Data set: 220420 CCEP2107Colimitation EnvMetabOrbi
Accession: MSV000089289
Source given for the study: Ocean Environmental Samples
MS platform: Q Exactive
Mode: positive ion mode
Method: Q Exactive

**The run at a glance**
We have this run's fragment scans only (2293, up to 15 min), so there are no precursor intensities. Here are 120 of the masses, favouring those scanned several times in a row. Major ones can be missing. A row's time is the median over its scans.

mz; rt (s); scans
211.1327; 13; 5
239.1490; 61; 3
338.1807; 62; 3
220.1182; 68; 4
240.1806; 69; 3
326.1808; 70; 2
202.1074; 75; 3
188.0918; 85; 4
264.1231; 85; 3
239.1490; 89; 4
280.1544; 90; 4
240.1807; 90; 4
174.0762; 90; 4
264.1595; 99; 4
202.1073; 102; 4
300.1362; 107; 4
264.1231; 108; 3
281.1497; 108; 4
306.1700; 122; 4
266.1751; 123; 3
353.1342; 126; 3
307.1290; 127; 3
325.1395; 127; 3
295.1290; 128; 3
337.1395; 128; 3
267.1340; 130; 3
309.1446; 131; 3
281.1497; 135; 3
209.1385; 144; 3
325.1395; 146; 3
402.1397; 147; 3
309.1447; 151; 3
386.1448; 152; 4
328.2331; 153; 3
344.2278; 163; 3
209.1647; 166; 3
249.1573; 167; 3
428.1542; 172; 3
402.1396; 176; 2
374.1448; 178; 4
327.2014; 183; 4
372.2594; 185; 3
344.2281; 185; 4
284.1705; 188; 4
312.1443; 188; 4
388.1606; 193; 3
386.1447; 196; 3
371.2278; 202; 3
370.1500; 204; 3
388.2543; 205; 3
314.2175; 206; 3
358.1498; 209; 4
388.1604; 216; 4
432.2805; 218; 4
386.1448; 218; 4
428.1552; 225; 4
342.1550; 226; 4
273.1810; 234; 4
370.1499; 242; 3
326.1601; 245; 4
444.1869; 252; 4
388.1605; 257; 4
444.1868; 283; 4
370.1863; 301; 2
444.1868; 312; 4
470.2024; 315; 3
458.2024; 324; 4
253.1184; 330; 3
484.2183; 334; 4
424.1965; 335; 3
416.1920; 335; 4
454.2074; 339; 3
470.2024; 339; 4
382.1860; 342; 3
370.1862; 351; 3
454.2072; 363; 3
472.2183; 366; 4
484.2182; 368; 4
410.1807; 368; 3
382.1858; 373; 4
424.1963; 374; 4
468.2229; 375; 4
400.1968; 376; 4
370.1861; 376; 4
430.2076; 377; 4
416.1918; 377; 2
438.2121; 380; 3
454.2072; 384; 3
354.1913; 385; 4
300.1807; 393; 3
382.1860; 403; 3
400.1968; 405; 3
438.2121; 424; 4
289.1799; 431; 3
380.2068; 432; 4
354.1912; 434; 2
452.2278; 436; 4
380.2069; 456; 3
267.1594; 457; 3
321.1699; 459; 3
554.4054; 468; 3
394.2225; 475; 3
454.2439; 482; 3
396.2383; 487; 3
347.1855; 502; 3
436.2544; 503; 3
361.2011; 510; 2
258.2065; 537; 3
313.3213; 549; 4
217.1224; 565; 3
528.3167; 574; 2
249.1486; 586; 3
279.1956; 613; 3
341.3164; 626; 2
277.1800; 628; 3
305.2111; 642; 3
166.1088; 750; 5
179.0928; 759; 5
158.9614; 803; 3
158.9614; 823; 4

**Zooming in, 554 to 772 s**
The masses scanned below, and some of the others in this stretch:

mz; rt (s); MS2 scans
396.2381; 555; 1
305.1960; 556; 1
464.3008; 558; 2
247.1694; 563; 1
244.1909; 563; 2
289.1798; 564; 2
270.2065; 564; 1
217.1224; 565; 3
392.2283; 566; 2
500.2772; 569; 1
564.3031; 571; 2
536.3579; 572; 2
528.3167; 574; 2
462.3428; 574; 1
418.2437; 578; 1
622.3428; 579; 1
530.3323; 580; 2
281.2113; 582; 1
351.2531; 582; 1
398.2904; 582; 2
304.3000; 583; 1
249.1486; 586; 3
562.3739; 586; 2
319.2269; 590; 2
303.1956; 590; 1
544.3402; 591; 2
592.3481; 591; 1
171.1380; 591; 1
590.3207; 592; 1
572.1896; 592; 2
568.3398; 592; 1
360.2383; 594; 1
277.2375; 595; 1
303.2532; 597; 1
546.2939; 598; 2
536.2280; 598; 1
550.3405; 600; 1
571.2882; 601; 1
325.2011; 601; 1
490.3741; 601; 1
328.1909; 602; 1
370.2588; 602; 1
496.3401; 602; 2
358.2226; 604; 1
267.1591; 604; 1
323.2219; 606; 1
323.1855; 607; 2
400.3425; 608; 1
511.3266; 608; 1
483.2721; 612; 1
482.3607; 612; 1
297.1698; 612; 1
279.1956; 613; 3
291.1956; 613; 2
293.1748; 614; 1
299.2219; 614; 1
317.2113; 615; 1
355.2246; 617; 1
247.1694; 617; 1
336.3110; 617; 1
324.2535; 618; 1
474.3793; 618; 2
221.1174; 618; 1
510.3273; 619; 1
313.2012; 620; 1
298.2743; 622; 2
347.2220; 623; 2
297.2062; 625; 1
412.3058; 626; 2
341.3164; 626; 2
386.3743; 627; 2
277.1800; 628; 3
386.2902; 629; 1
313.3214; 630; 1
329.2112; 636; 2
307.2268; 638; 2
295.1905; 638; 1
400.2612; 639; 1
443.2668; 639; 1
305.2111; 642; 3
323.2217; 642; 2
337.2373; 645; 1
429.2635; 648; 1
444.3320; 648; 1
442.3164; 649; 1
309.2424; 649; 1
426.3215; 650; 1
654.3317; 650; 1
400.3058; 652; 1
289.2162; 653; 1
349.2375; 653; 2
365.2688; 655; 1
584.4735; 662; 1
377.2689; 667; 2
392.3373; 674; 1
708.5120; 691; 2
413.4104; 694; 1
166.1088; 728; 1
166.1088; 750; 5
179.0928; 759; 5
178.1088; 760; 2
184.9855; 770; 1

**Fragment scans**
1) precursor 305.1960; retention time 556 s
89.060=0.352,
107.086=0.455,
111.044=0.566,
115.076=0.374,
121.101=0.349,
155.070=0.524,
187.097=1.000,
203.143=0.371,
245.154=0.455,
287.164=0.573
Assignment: Likely formula C15H28O6 ([M+H]+, ion C15H29O6+). Estimated probability 0.96. Likely class: Fatty Acyls.
Annotated peaks: m/z 89.060 C4H9O2+; m/z 107.086 C8H11+; m/z 111.044 C6H7O2+; m/z 115.076 C6H11O2+; m/z 121.101 C9H13+; m/z 155.070 C8H11O3+; m/z 187.097 C9H15O4+; m/z 203.143 C14H19O+

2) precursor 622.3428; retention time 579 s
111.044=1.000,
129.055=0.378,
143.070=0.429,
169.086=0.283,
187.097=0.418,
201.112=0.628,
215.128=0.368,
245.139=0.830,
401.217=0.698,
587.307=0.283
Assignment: Likely formula C29H48O13 ([M+NH4]+, ion C29H52NO13+). Estimated probability 0.98.
Annotated peaks: m/z 111.044 C6H7O2+; m/z 129.055 C6H9O3+; m/z 143.070 C7H11O3+; m/z 169.086 C9H13O3+; m/z 187.097 C9H15O4+; m/z 201.112 C10H17O4+; m/z 215.128 C11H19O4+; m/z 245.139 C12H21O5+; m/z 401.217 C20H33O8+; m/z 587.307 C29H47O12+ (H2O + NH3 lost)

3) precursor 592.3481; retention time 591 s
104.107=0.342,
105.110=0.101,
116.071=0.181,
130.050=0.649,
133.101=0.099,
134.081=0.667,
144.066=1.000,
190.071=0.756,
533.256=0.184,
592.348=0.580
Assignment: Best ion formula, uncertain: C32H50NO9+. This scan alone may not settle the call. Estimated probability 0.76.
Annotated peaks: m/z 104.107 C5H14NO+; m/z 116.071 C5H10NO2+; m/z 130.050 C5H8NO3+; m/z 133.101 C10H13+; m/z 134.081 C5H12NO3+; m/z 144.066 C6H10NO3+; m/z 190.071 C7H12NO5+; m/z 592.348 C32H50NO9+ (precursor)

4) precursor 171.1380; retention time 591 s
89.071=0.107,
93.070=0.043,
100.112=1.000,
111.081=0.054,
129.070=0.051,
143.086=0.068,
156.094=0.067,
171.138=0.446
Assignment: Likely formula C10H18O2 ([M+H]+, ion C10H19O2+). Much of the strong signal is not assigned to this ion.

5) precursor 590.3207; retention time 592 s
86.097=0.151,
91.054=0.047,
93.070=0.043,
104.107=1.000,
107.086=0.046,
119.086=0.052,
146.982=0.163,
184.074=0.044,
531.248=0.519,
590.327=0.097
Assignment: A weak lead: LPC 22:6, C30H50NO7P, [M+Na]+. Estimated probability 0.67.
Annotated peaks: m/z 86.097 C5H12N+; m/z 91.054 C7H7+; m/z 93.070 C7H9+; m/z 104.107 C5H14NO+; m/z 107.086 C8H11+; m/z 119.086 C9H11+; m/z 146.982 C2H5NaO4P+; m/z 531.248 C27H41NaO7P+ (C3H9N lost); m/z 590.327 C30H50NNaO7P+ (precursor)

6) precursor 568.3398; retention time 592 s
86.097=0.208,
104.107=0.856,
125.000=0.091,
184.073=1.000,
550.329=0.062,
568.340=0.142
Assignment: Comes out with scan 5, and the two masses fit one molecule, C30H50NO7P, as [M+Na]+ there and [M+H]+ here. lysophosphatidylcholine; LPC 22:6; C30H50NO7P; [M+H]+.
Annotated peaks: m/z 86.097 C5H12N+; m/z 104.107 C5H14NO+; m/z 125.000 C2H6O4P+; m/z 184.073 C5H15NO4P+; m/z 550.329 C30H49NO6P+ (H2O lost); m/z 568.340 C30H51NO7P+ (precursor)

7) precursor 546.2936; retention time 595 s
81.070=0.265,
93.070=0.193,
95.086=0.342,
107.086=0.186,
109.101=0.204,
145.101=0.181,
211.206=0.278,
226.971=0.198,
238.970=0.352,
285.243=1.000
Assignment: A weak lead: SQMG 14:0, C23H44O11S, [M+NH4]+. Estimated probability 0.51.
Annotated peaks: m/z 81.070 C6H9+; m/z 93.070 C7H9+; m/z 95.086 C7H11+; m/z 107.086 C8H11+; m/z 109.101 C8H13+; m/z 145.101 C11H13+; m/z 211.206 C14H27O+; m/z 285.243 C17H33O3+

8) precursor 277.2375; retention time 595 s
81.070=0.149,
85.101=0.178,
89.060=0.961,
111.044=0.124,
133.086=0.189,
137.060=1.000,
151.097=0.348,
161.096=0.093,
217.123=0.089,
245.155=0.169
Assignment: Ion formula C15H33O4+; adduct and structure open. Estimated probability 1.00.
Annotated peaks: m/z 81.070 C6H9+; m/z 85.101 C6H13+; m/z 151.097 C6H15O4+

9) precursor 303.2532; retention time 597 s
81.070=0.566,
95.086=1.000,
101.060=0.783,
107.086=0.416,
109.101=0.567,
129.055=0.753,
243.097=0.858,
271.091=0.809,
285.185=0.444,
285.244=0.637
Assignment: Likely formula C17H34O4 ([M+H]+, ion C17H35O4+). Estimated probability 0.77.
Annotated peaks: m/z 81.070 C6H9+; m/z 95.086 C7H11+; m/z 101.060 C5H9O2+; m/z 107.086 C8H11+; m/z 109.101 C8H13+; m/z 129.055 C6H9O3+

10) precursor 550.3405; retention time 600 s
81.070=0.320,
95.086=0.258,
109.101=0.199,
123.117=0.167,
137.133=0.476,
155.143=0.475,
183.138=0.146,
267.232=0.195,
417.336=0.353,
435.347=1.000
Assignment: Likely formula C27H48O8S ([M+NH4]+, ion C27H52NO8S+). Estimated probability 0.88.
Annotated peaks: m/z 81.070 C6H9+; m/z 95.086 C7H11+; m/z 109.101 C8H13+; m/z 123.117 C9H15+; m/z 137.133 C10H17+; m/z 155.143 C10H19O+; m/z 183.138 C11H19O2+; m/z 267.232 C17H31O2+

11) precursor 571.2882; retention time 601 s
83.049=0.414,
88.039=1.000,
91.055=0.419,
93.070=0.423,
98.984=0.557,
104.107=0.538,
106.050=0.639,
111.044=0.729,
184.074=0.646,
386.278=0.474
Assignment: Fragments with one fitting formula: 111.044 C6H7O2+, 106.050 C3H8NO3+, 104.107 C5H14NO+, 93.070 C7H9+, 91.055 C7H7+, 88.039 C3H6NO2+, 83.049 C5H7O+. Commonly read as 104.107 (choline), 91.055 (benzyl or tropylium), though other structures fit. No formula scored well. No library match.

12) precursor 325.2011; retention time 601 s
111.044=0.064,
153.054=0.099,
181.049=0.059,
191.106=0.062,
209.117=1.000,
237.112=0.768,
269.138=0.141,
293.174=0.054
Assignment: Likely formula C18H28O5 ([M+H]+, ion C18H29O5+). Estimated probability 0.84.
Annotated peaks: m/z 111.044 C6H7O2+; m/z 153.054 C8H9O3+; m/z 181.049 C9H9O4+; m/z 191.106 C12H15O2+; m/z 209.117 C12H17O3+; m/z 237.112 C13H17O4+ (C5H12O lost); m/z 269.138 C14H21O5+ (C4H8 lost)

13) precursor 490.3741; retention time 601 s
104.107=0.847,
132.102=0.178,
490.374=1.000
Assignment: [M+H]+ of C26H51NO7; probably LDGCC 16:0, CCCCCCCCCCCCCCCC(=O)OCC(O)COC(OCC[N+](C)(C)C)C(=O)[O-] or a near isomer. Estimated probability 0.80.
Annotated peaks: m/z 104.107 C5H14NO+; m/z 132.102 C6H14NO2+; m/z 490.374 C26H52NO7+ (precursor)

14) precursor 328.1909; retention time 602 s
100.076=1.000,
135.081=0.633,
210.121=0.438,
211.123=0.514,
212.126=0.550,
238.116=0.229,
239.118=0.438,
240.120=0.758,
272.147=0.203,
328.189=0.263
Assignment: Ion formula C20H26NO3+; adduct and structure open. Much of the strong signal is not assigned to this ion.

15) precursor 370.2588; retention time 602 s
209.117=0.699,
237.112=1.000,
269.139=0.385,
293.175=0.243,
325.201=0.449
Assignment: Best ion formula, uncertain: C20H36NO5+. Estimated probability 0.60.
Annotated peaks: m/z 209.117 C12H17O3+; m/z 269.139 C14H21O5+; m/z 293.175 C17H25O4+; m/z 325.201 C18H29O5+ (C2H7N lost)

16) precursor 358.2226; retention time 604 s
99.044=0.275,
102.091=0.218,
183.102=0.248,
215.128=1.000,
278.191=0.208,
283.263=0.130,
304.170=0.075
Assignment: Best ion formula, uncertain: C18H32NO6+. This scan alone may not settle the call. Estimated probability 0.80.
Annotated peaks: m/z 99.044 C5H7O2+; m/z 183.102 C10H15O3+; m/z 215.128 C11H19O4+

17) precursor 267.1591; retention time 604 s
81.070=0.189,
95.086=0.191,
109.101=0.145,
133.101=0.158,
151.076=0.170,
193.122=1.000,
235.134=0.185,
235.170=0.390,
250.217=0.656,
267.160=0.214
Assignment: Likely formula C15H22O4 ([M+H]+, ion C15H23O4+). Estimated probability 0.70.
Annotated peaks: m/z 81.070 C6H9+; m/z 95.086 C7H11+; m/z 109.101 C8H13+; m/z 133.101 C10H13+; m/z 151.076 C9H11O2+; m/z 193.122 C12H17O2+ (C3H6O2 lost); m/z 235.134 C14H19O3+ (CH4O lost); m/z 267.160 C15H23O4+ (precursor)

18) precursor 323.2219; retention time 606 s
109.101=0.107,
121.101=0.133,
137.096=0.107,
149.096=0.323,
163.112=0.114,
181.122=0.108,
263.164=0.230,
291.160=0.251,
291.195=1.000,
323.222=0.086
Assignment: A weak lead: FA 18:4;O2 methyl ester, C19H30O4, [M+H]+. Estimated probability 0.55.
Annotated peaks: m/z 109.101 C8H13+; m/z 121.101 C9H13+; m/z 137.096 C9H13O+; m/z 149.096 C10H13O+; m/z 163.112 C11H15O+; m/z 181.122 C11H17O2+; m/z 263.164 C16H23O3+ (C3H8O lost); m/z 291.195 C18H27O3+ (CH4O lost); m/z 323.222 C19H31O4+ (precursor)

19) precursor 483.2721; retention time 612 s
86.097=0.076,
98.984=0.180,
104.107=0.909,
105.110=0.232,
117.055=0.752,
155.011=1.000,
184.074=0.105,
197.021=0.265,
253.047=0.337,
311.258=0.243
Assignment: Likely the lipid LPG 16:1 (C22H43O9P, [M+H]+). Estimated probability 0.77.
Annotated peaks: m/z 98.984 H4O4P+; m/z 117.055 C5H9O3+; m/z 155.011 C3H8O5P+; m/z 197.021 C5H10O6P+; m/z 253.047 C8H14O7P+; m/z 311.258 C19H35O3+

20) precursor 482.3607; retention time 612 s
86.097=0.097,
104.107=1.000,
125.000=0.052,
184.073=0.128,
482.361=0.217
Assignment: Likely the lipid LPC O-16:0 (C24H52NO6P, [M+H]+). Estimated probability 0.84.
Annotated peaks: m/z 86.097 C5H12N+; m/z 104.107 C5H14NO+; m/z 125.000 C2H6O4P+; m/z 184.073 C5H15NO4P+; m/z 482.361 C24H53NO6P+ (precursor)

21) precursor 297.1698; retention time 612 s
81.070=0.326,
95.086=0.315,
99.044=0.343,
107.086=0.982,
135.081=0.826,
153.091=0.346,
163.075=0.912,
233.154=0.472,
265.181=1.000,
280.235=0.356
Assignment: Ion formula C16H25O5+; adduct and structure open. Estimated probability 0.99.
Annotated peaks: m/z 81.070 C6H9+; m/z 95.086 C7H11+; m/z 99.044 C5H7O2+; m/z 107.086 C8H11+; m/z 135.081 C9H11O+; m/z 153.091 C9H13O2+; m/z 163.075 C10H11O2+; m/z 233.154 C15H21O2+ (CH2O2 + H2O lost)

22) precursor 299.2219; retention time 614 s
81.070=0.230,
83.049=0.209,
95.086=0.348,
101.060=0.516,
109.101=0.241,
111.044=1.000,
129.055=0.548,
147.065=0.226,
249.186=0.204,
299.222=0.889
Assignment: Likely formula C17H30O4 ([M+H]+, ion C17H31O4+). Estimated probability 0.85.
Annotated peaks: m/z 81.070 C6H9+; m/z 83.049 C5H7O+; m/z 95.086 C7H11+; m/z 101.060 C5H9O2+; m/z 109.101 C8H13+; m/z 111.044 C6H7O2+; m/z 129.055 C6H9O3+; m/z 147.065 C6H11O4+; m/z 249.186 C16H25O2+; m/z 299.222 C17H31O4+ (precursor)

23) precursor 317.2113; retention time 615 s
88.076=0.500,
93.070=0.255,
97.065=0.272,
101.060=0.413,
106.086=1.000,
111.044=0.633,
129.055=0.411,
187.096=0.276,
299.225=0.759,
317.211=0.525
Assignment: Likely formula C20H28O3 ([M+H]+, ion C20H29O3+). This scan alone may not settle the call. Estimated probability 0.71.
Annotated peaks: m/z 93.070 C7H9+; m/z 97.065 C6H9O+; m/z 101.060 C5H9O2+; m/z 111.044 C6H7O2+; m/z 129.055 C6H9O3+; m/z 317.211 C20H29O3+ (precursor)

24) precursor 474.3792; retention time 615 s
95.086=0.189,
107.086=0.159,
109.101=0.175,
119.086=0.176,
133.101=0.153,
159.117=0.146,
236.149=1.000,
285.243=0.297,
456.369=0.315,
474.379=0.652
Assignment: Best ion formula, uncertain: C26H52NO6+. Estimated probability 0.57.
Annotated peaks: m/z 95.086 C7H11+; m/z 107.086 C8H11+; m/z 109.101 C8H13+; m/z 119.086 C9H11+; m/z 133.101 C10H13+; m/z 159.117 C12H15+; m/z 236.149 C10H22NO5+; m/z 285.243 C17H33O3+; m/z 456.369 C26H50NO5+ (H2O lost); m/z 474.379 C26H52NO6+ (precursor)

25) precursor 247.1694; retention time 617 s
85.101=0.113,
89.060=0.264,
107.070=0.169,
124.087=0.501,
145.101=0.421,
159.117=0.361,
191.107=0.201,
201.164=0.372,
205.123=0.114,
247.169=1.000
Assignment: Ion formula C16H23O2+; adduct and structure open. Estimated probability 1.00.
Annotated peaks: m/z 85.101 C6H13+; m/z 145.101 C11H13+; m/z 159.117 C12H15+ (C4H8O2 lost); m/z 191.107 C12H15O2+ (C4H8 lost); m/z 201.164 C15H21+ (CH2O2 lost); m/z 205.123 C13H17O2+ (C3H6 lost); m/z 247.169 C16H23O2+ (precursor)

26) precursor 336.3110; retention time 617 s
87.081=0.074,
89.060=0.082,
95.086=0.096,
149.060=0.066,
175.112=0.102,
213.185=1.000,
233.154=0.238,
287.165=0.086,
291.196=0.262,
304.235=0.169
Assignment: Best ion formula, uncertain: C18H42NO4+. Much of the strong signal is not assigned to this ion.

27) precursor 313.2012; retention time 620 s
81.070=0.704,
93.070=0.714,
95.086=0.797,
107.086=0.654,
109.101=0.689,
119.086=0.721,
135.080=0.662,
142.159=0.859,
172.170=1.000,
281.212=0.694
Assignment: Ion formula C17H29O5+; adduct and structure open. This ion alone may not settle the call. Estimated probability 0.94.
Annotated peaks: m/z 81.070 C6H9+; m/z 93.070 C7H9+; m/z 95.086 C7H11+; m/z 107.086 C8H11+; m/z 109.101 C8H13+; m/z 119.086 C9H11+; m/z 135.080 C9H11O+

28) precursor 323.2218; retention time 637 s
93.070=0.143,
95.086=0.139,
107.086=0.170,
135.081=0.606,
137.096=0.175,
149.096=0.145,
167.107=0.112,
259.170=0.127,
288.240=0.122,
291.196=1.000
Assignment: Likely formula C19H30O4 ([M+H]+, ion C19H31O4+). Estimated probability 0.79.
Annotated peaks: m/z 93.070 C7H9+; m/z 95.086 C7H11+; m/z 107.086 C8H11+; m/z 135.081 C9H11O+; m/z 137.096 C9H13O+; m/z 149.096 C10H13O+; m/z 167.107 C10H15O2+; m/z 259.170 C17H23O2+; m/z 291.196 C18H27O3+ (CH4O lost)

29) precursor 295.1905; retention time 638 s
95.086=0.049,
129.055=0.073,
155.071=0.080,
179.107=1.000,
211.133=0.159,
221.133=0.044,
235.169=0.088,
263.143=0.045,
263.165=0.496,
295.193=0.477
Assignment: Likely formula C17H26O4 ([M+H]+, ion C17H27O4+). Estimated probability 0.88.
Annotated peaks: m/z 95.086 C7H11+; m/z 129.055 C6H9O3+; m/z 155.071 C8H11O3+; m/z 179.107 C11H15O2+; m/z 211.133 C12H19O3+ (C5H8O lost); m/z 235.169 C15H23O2+ (C2H4O2 lost); m/z 263.165 C16H23O3+ (CH4O lost); m/z 295.193 C17H27O4+ (precursor)

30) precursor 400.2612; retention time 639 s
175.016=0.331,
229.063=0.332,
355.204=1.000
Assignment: Neutral losses: C2H7N to 355.204. Ranked ion formulas (unconfirmed): C21H39NO4P+ 0.87. Under C21H39NO4P+: peaks explained: 355.204 C19H32O4P+, 229.063 C10H14O4P+, 175.016 C6H8O4P+. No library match.

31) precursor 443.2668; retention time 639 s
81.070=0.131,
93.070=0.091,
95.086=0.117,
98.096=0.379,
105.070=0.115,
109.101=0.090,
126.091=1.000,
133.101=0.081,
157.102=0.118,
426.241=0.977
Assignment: Neutral losses: NH3 to 426.241. Fragments with one fitting formula: 157.102 C12H13+, 133.101 C10H13+, 126.091 C7H12NO+, 109.101 C8H13+, 105.070 C8H9+, 98.096 C6H12N+, 95.086 C7H11+, 93.070 C7H9+, 81.070 C6H9+. Ranked ion formulas (unconfirmed): C27H36N2NaO2+ 0.42; C23H40ClN2O4+ 0.17. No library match.

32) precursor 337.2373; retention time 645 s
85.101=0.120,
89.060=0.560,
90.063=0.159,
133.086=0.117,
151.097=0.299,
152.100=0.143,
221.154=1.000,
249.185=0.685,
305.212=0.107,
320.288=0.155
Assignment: Likely formula C20H32O4 ([M+H]+, ion C20H33O4+). Estimated probability 0.86.
Annotated peaks: m/z 85.101 C6H13+; m/z 151.097 C6H15O4+; m/z 221.154 C14H21O2+; m/z 249.185 C16H25O2+ (C4H8O2 lost); m/z 305.212 C19H29O3+ (CH4O lost)

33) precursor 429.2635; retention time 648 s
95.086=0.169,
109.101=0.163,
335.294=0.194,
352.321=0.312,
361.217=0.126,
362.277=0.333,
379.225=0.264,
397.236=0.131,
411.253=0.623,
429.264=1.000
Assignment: Best ion formula, uncertain: C26H37O5+. Estimated probability 0.72.
Annotated peaks: m/z 95.086 C7H11+; m/z 109.101 C8H13+; m/z 361.217 C25H29O2+; m/z 411.253 C26H35O4+ (H2O lost); m/z 429.264 C26H37O5+ (precursor)

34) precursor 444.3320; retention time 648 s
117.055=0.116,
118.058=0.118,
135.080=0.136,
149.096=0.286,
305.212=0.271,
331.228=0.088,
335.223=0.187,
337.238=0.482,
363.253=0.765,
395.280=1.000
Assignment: Likely formula C24H42O6 ([M+NH4]+, ion C24H46NO6+). Estimated probability 0.82.
Annotated peaks: m/z 117.055 C5H9O3+; m/z 135.080 C9H11O+; m/z 149.096 C10H13O+; m/z 331.228 C21H31O3+; m/z 363.253 C22H35O4+; m/z 395.280 C23H39O5+

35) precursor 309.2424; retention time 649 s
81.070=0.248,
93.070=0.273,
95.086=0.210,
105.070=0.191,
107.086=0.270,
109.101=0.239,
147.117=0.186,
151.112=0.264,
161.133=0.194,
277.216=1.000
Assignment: Likely the lipid FA 18:3;O methyl ester (C19H32O3, [M+H]+). Estimated probability 0.74.
Annotated peaks: m/z 81.070 C6H9+; m/z 93.070 C7H9+; m/z 95.086 C7H11+; m/z 105.070 C8H9+; m/z 107.086 C8H11+; m/z 109.101 C8H13+; m/z 147.117 C11H15+; m/z 151.112 C10H15O+; m/z 161.133 C12H17+; m/z 277.216 C18H29O2+ (CH4O lost)

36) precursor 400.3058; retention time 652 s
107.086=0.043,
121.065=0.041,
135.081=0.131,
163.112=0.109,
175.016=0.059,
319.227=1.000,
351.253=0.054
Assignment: Likely formula C22H38O5 ([M+NH4]+, ion C22H42NO5+). Estimated probability 0.96.
Annotated peaks: m/z 107.086 C8H11+; m/z 121.065 C8H9O+; m/z 135.081 C9H11O+; m/z 163.112 C11H15O+; m/z 319.227 C20H31O3+; m/z 351.253 C21H35O4+

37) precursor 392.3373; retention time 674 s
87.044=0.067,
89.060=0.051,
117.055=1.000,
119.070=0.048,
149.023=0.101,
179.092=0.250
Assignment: Likely formula C21H42O5 ([M+NH4]+, ion C21H46NO5+). Estimated probability 0.86.
Candidates for C21H42O5 [M+NH4]+, with the chance of each: CCCCCCCCCCCCCCOCCOCCOCC(=O)OC (in silico) (17%); none of these (83%)
Annotated peaks: m/z 87.044 C4H7O2+; m/z 117.055 C5H9O3+; m/z 119.070 C5H11O3+; m/z 179.092 C7H15O5+

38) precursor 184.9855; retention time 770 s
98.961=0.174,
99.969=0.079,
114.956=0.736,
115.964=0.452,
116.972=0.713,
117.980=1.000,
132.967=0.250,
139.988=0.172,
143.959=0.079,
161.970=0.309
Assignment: Likely inorganic or metal-containing ion. Estimated probability 0.80.

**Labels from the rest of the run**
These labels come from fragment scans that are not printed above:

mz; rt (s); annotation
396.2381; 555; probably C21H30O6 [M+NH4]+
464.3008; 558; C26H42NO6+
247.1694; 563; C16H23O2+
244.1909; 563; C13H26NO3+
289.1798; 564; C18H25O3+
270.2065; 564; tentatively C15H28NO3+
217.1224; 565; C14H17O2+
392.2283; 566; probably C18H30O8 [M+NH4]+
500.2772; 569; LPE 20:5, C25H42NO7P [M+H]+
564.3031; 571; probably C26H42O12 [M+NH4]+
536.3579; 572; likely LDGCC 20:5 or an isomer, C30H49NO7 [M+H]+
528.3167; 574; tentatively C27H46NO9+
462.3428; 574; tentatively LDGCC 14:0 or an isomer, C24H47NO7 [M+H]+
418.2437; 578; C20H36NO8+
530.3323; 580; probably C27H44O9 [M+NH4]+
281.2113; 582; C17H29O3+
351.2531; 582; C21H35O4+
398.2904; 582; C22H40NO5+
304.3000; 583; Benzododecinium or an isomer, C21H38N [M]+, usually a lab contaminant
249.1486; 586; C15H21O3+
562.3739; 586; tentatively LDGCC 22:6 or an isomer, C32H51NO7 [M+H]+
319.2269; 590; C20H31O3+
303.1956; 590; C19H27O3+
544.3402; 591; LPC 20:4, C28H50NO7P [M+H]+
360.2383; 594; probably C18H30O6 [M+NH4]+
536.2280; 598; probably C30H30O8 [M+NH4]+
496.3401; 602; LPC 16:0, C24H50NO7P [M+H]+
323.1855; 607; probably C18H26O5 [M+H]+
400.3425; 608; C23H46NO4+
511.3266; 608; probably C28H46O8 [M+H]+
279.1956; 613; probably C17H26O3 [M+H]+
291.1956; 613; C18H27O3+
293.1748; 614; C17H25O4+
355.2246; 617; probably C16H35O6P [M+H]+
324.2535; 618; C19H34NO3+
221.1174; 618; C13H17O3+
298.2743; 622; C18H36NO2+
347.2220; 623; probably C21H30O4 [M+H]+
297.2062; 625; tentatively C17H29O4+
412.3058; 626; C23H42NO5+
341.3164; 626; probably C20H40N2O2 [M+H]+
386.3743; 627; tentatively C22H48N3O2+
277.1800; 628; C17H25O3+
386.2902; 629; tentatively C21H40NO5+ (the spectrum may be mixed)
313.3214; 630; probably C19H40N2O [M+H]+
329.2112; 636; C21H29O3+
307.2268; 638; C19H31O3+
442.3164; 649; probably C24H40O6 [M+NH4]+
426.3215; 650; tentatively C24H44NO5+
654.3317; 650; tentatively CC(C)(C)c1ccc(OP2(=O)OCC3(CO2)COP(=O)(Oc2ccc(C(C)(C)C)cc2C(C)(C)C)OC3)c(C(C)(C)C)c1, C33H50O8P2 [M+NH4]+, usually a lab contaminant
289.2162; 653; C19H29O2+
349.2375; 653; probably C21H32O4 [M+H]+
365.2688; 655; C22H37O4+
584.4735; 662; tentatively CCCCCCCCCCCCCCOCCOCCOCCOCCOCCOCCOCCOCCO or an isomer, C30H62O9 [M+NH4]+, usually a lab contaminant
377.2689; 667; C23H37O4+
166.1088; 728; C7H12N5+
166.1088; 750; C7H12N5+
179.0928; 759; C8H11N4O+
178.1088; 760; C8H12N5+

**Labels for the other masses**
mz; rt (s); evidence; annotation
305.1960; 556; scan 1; probably C15H28O6 [M+H]+
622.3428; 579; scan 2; probably C29H48O13 [M+NH4]+
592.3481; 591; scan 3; tentatively C32H50NO9+
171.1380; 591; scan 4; probably C10H18O2 [M+H]+ (the spectrum may be mixed)
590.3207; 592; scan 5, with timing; probably [M+Na]+ of the molecule that gives 568.3398 (LPC 22:6)
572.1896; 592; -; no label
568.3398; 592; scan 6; LPC 22:6, C30H50NO7P [M+H]+
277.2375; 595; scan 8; C15H33O4+
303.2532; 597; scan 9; probably C17H34O4 [M+H]+
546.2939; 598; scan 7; tentatively SQMG 14:0, C23H44O11S [M+NH4]+
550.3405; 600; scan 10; probably C27H48O8S [M+NH4]+
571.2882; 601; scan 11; no label
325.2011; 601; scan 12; probably C18H28O5 [M+H]+
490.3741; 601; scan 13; likely LDGCC 16:0 or an isomer, C26H51NO7 [M+H]+
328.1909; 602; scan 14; probably C20H26NO3+ (the spectrum may be mixed)
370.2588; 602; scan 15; tentatively C20H36NO5+
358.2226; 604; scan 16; tentatively C18H32NO6+
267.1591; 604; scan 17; probably C15H22O4 [M+H]+
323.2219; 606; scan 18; tentatively FA 18:4;O2 methyl ester, C19H30O4 [M+H]+
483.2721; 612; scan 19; likely LPG 16:1, C22H43O9P [M+H]+
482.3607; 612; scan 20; likely LPC O-16:0, C24H52NO6P [M+H]+
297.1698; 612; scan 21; C16H25O5+
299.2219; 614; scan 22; probably C17H30O4 [M+H]+
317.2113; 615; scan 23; probably C20H28O3 [M+H]+
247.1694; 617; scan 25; C16H23O2+
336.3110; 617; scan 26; tentatively C18H42NO4+ (the spectrum may be mixed)
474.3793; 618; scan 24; tentatively C26H52NO6+
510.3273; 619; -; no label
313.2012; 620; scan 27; probably C17H29O5+
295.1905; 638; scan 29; probably C17H26O4 [M+H]+
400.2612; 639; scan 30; no label
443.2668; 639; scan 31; no label
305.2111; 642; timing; probably [M+H-H2O]+ of the molecule that gives 323.2217 (C19H30O4)
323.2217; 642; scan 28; probably C19H30O4 [M+H]+
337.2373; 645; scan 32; probably C20H32O4 [M+H]+
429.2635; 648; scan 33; tentatively C26H37O5+
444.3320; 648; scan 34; probably C24H42O6 [M+NH4]+
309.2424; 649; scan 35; likely FA 18:3;O methyl ester, C19H32O3 [M+H]+
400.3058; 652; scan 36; probably C22H38O5 [M+NH4]+
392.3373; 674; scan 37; probably C21H42O5 [M+NH4]+
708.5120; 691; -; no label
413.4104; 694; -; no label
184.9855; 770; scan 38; probably an inorganic or metal-containing ion

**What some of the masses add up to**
- At 592 s, 2 masses probably come from one molecule, LPC 22:6 (C30H50NO7P): 568.3398 [M+H]+ and 590.3207 [M+Na]+.
- At 642 s, 2 masses probably come from one molecule, C19H30O4: 323.2217 [M+H]+ and 305.2111 [M+H-H2O]+.